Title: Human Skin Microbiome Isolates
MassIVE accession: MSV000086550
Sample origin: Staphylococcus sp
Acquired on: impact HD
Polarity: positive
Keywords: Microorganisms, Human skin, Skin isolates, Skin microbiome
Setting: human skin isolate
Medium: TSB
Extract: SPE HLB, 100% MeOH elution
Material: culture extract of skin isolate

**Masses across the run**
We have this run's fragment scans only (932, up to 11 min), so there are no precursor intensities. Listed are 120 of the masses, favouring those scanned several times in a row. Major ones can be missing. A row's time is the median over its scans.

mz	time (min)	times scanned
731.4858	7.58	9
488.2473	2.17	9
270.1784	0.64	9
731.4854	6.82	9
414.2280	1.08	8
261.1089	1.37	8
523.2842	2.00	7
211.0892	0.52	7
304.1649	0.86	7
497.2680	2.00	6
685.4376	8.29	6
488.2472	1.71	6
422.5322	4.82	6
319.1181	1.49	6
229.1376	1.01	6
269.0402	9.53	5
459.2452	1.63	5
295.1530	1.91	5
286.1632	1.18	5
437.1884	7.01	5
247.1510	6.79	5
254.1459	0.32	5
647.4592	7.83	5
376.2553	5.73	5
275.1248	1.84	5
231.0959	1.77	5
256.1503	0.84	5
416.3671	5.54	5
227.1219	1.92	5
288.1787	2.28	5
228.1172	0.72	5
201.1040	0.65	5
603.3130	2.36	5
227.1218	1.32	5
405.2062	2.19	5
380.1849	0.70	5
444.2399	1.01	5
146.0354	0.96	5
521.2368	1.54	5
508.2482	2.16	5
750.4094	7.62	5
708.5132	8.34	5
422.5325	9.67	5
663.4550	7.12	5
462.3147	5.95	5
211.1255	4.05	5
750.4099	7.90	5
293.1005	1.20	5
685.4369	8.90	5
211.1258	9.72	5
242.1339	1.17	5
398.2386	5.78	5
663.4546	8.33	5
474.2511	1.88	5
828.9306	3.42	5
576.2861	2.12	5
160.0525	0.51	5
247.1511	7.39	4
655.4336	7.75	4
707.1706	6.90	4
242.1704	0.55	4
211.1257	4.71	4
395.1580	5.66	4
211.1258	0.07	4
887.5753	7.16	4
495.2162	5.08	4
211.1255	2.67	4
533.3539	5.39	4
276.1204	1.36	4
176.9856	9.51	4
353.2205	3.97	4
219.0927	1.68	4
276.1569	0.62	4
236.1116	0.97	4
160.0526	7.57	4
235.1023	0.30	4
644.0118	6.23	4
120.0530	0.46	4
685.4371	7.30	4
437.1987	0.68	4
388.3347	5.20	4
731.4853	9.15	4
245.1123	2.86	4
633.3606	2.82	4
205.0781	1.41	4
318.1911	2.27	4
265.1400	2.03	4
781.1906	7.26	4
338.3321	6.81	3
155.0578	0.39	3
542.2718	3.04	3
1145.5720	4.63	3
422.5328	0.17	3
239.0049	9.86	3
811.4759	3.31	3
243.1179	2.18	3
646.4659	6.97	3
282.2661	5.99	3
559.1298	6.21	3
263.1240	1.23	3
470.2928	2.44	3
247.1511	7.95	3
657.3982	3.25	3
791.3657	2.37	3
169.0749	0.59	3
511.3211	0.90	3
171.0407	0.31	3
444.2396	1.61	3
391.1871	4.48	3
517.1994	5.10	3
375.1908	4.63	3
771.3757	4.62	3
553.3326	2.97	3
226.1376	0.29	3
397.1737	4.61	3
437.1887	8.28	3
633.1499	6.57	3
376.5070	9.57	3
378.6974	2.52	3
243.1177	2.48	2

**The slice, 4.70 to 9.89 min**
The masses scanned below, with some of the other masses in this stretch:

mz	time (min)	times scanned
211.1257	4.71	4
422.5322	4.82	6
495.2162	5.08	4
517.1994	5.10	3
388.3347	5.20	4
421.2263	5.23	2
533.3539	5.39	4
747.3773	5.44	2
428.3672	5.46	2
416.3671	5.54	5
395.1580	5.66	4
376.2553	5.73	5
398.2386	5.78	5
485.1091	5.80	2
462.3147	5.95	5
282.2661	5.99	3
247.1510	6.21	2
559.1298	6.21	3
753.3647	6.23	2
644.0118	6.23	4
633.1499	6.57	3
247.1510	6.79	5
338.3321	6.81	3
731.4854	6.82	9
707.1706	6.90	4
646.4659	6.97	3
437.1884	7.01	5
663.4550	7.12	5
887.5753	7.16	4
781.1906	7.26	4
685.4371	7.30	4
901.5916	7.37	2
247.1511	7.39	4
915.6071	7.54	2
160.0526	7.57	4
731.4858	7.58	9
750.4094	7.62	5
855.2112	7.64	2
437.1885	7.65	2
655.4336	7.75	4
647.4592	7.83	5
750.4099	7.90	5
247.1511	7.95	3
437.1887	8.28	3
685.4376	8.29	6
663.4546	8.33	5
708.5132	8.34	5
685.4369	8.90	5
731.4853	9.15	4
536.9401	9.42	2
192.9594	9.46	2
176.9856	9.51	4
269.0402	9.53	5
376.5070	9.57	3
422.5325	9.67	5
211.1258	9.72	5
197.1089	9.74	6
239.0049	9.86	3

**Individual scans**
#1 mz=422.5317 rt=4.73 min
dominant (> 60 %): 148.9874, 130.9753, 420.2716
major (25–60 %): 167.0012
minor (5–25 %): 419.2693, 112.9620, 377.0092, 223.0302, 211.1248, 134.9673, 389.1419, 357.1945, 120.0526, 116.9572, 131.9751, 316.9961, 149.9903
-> Reads as inorganic or metal-containing ion. Confidence 0.80.

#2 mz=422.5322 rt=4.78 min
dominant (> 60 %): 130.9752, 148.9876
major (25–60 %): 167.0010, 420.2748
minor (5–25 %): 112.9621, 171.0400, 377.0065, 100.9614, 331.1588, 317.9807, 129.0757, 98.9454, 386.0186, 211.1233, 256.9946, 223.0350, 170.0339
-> Reads as inorganic or metal-containing ion. Confidence 0.80.

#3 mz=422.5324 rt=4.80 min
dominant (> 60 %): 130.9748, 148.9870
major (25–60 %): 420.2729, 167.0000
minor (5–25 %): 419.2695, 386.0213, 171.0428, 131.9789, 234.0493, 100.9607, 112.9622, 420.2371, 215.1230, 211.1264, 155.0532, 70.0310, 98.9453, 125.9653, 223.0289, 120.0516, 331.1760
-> Reads as inorganic or metal-containing ion. Confidence 0.80.

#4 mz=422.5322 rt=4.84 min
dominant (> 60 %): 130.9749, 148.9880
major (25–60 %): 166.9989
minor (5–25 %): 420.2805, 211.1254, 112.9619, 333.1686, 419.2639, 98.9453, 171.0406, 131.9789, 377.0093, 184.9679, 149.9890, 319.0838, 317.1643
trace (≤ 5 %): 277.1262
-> Reads as inorganic or metal-containing ion. Confidence 0.80.

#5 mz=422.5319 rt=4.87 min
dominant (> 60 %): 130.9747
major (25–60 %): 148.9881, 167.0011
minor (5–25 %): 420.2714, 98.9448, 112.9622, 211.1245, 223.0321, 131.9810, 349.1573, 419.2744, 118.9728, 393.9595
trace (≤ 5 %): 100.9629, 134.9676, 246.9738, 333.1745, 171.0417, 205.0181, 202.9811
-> Reads as inorganic or metal-containing ion. Confidence 0.80.

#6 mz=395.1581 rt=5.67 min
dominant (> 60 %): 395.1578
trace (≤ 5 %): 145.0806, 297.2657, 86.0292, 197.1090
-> Ion formula probably C20H24N2NaO5+. This scan alone may not settle the call.

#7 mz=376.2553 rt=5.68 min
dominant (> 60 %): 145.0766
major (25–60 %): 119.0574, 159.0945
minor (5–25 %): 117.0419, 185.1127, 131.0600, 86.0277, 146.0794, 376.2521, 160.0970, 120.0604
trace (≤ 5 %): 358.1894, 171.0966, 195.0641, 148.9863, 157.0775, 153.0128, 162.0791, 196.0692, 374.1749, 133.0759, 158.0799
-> By mass alone: 145.0766 C9H9N2+, 131.0600 C8H7N2+.

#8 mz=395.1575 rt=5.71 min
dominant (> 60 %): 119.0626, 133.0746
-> Ion formula probably C20H24N2NaO5+. This scan alone may not settle the call. Much of the strong signal is not assigned to this ion.

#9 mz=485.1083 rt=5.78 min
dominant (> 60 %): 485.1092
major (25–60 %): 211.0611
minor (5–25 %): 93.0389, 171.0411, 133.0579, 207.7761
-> Reads as siloxane background ion. This scan alone may not settle the call. Confidence 0.93.

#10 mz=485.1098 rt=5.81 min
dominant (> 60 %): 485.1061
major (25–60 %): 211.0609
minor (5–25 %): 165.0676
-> Reads as siloxane background ion. This scan alone may not settle the call. Confidence 0.93.

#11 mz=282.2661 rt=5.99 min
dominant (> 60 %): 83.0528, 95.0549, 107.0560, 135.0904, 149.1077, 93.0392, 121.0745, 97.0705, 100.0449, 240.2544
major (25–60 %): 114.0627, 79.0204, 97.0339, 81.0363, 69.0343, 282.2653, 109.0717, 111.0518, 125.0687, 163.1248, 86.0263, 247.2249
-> Losses from the precursor: C2H2O to 240.2544.

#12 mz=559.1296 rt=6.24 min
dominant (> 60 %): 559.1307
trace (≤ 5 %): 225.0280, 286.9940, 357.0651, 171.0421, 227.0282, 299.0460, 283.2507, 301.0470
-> Ion formula probably C26H25ClN6NaO3S+. This scan alone may not settle the call. Confidence 0.69.
Ranked candidates for C26H25ClN6O3S [M+Na]+: N#CCCN(C1CCCC1)S(=O)(=O)c1ccc(Nc2ncc3c(n2)-c2ccc(Cl)cc2NC(=O)C3)cc1 0.08 | [C-]#[N+]CCN(C1CCCC1)S(=O)(=O)c1ccc(Nc2ncc3c(n2)-c2ccc(Cl)cc2NC(=O)C3)cc1 0.03 | other 0.89
Peak assignments: 286.9940 C10H5ClN4NaO3+ | 559.1307 C26H25ClN6NaO3S+ precursor

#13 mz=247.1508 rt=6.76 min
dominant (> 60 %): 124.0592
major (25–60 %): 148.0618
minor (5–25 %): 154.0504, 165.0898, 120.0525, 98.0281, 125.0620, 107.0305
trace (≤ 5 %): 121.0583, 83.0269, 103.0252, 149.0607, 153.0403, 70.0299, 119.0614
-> Unassigned.

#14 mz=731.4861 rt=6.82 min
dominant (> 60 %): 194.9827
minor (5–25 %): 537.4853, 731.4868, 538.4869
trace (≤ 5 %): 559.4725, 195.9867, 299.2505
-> Ion formula probably C37H73NaO10P+.
Peak assignments: 537.4853 C32H66NaO4+ loss of C5H7O6P | 559.4725 C36H63O4+ | 731.4868 C37H73NaO10P+ precursor

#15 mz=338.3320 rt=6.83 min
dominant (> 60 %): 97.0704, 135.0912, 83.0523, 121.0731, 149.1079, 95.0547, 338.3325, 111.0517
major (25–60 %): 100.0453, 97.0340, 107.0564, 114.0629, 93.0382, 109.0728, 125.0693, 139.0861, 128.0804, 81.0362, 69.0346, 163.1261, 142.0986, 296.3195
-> By mass alone: 135.0912 C8H11N2+.

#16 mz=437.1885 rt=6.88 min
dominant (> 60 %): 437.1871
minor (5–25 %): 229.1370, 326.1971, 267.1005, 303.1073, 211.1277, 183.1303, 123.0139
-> Candidate ion formulas, none certain: C18H34N2O6PS+ 0.14.

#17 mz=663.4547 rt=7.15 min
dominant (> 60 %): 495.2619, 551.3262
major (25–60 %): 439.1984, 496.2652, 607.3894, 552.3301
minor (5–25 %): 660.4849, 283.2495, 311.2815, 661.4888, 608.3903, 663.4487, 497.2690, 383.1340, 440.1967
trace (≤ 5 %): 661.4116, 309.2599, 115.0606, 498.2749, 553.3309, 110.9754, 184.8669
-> Composition C42H64O4P+; not identified further. This scan alone may not settle the call.

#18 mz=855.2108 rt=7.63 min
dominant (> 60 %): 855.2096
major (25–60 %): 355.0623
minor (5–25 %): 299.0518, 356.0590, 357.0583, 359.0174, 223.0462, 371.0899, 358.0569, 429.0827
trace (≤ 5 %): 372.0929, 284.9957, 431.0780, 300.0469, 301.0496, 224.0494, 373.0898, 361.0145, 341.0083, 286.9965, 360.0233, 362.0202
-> Ion formula probably C42H40NaO18+. This scan alone may not settle the call. Confidence 0.73.
Peak assignments: 299.0518 C14H12NaO6+ | 300.0469 C12H12O9+• | 357.0583 C16H14NaO8+ | 371.0899 C21H16NaO5+ | 373.0898 C17H18NaO8+ | 429.0827 C21H17O10+ | 855.2096 C42H40NaO18+ precursor

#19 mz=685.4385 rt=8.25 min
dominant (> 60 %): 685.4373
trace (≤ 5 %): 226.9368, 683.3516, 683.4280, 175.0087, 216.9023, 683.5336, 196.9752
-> Composition C42H63NaO4P+; not identified further. Another ion of the same compound would help confirm this.

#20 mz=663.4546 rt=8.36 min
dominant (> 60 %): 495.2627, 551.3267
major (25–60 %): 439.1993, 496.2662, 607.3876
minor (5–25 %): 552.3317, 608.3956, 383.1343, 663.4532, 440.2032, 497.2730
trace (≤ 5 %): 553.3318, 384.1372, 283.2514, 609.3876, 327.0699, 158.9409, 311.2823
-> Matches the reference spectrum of Tris(2,4-di-tert-butylphenyl)phosphate. Formula C42H63O4P, ion [M+H]+, structure CC(C)(C)c1ccc(OP(=O)(Oc2ccc(C(C)(C)C)cc2C(C)(C)C)Oc2ccc(C(C)(C)C)cc2C(C)(C)C)c(C(C)(C)C)c1. Class: Organic phosphoric acids and derivatives.
Peak assignments: 551.3267 C34H48O4P+ loss of C8H16 | 663.4532 C42H64O4P+ precursor

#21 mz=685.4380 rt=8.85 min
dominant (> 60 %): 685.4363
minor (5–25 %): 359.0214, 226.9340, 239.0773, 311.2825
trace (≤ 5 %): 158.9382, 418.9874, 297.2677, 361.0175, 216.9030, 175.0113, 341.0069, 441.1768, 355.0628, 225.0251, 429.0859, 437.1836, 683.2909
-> Ion formula probably C42H63NaO4P+. Another ion of the same compound would help confirm this.

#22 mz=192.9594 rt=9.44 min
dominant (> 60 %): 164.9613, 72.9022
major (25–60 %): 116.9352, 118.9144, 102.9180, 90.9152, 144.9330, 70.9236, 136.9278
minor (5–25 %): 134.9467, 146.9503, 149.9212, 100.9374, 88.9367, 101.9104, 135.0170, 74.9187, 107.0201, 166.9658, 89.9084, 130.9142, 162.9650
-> Reads as inorganic or metal-containing ion. Confidence 0.80.

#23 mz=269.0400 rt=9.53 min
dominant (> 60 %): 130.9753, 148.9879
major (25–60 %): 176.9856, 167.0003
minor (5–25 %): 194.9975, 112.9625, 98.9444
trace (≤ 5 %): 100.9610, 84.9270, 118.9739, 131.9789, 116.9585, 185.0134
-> Reads as inorganic or metal-containing ion. Confidence 0.80.

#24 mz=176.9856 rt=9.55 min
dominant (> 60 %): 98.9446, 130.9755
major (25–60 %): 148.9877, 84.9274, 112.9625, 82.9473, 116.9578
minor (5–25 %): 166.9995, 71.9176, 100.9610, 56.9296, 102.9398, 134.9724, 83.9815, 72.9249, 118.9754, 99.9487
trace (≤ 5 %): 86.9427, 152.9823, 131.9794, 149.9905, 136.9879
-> Reads as inorganic or metal-containing ion. Confidence 0.80.

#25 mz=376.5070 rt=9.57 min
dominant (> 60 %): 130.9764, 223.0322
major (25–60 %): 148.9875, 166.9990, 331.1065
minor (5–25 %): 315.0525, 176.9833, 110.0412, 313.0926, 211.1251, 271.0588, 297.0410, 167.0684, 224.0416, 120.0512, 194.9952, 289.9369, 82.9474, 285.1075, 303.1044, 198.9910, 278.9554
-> Reads as inorganic or metal-containing ion. This scan alone may not settle the call. Confidence 0.78.

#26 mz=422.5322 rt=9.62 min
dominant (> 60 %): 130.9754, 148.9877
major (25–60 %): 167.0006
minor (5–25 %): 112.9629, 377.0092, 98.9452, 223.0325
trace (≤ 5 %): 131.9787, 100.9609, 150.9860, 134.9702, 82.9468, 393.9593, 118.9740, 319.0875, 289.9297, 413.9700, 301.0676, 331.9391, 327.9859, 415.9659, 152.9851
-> Reads as inorganic or metal-containing ion. Confidence 0.80.

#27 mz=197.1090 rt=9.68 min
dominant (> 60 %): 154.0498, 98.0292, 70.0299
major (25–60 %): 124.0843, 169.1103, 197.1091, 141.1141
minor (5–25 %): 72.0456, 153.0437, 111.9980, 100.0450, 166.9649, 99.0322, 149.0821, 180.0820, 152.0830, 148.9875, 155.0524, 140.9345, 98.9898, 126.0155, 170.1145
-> Reads as inorganic or metal-containing ion. This scan alone may not settle the call. Confidence 0.78.

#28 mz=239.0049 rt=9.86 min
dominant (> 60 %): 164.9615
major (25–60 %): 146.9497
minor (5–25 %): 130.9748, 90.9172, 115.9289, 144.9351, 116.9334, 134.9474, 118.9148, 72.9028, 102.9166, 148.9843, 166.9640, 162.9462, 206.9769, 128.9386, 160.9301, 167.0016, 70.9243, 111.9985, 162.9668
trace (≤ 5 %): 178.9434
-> Reads as inorganic or metal-containing ion. Confidence 0.80.

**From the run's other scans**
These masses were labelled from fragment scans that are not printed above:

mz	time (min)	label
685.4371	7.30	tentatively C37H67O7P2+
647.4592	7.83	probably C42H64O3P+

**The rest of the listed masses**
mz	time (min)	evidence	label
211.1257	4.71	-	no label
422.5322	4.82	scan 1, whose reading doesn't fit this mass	no label
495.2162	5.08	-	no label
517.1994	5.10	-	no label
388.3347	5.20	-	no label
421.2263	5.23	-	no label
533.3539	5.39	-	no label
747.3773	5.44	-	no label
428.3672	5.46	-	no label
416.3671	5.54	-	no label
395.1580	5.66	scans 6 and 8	tentatively C20H24N2NaO5+
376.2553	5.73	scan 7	no label
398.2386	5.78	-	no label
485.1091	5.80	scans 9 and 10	probably a siloxane background ion
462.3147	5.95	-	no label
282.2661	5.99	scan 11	no label
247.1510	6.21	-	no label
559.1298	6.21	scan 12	tentatively C26H25ClN6NaO3S+
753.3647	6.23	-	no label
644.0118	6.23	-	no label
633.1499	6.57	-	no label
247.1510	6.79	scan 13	no label
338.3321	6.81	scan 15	no label
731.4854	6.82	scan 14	tentatively C37H73NaO10P+
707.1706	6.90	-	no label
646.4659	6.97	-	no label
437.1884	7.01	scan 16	no label
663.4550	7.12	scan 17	probably C42H64O4P+
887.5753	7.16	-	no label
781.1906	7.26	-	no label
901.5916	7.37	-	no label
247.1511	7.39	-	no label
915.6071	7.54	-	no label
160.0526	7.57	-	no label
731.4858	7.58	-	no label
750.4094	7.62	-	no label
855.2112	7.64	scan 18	tentatively C42H40NaO18+
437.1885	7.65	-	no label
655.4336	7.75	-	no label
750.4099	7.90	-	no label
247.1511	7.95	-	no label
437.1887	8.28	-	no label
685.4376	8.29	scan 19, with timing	probably [M+Na]+ of the molecule that gives 663.4546 (putatively Tris(2,4-di-tert-butylphenyl)phosphate), usually a lab contaminant
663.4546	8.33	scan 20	putatively Tris(2,4-di-tert-butylphenyl)phosphate, C42H63O4P [M+H]+, usually a lab contaminant
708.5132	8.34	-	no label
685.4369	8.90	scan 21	tentatively C42H63NaO4P+
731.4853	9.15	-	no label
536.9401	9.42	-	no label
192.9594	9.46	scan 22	probably an inorganic or metal-containing ion
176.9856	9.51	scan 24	probably an inorganic or metal-containing ion
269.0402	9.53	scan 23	probably an inorganic or metal-containing ion
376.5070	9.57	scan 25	probably an inorganic or metal-containing ion
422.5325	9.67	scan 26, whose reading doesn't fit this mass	no label
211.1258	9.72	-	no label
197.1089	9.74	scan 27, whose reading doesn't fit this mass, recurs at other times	no label (perhaps background, or a peak's tail)
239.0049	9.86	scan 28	probably an inorganic or metal-containing ion

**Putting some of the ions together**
- At 8.33 min, 2 masses probably come from one molecule, putatively Tris(2,4-di-tert-butylphenyl)phosphate (C42H63O4P), usually a lab contaminant: 663.4546 [M+H]+ and 685.4376 [M+Na]+.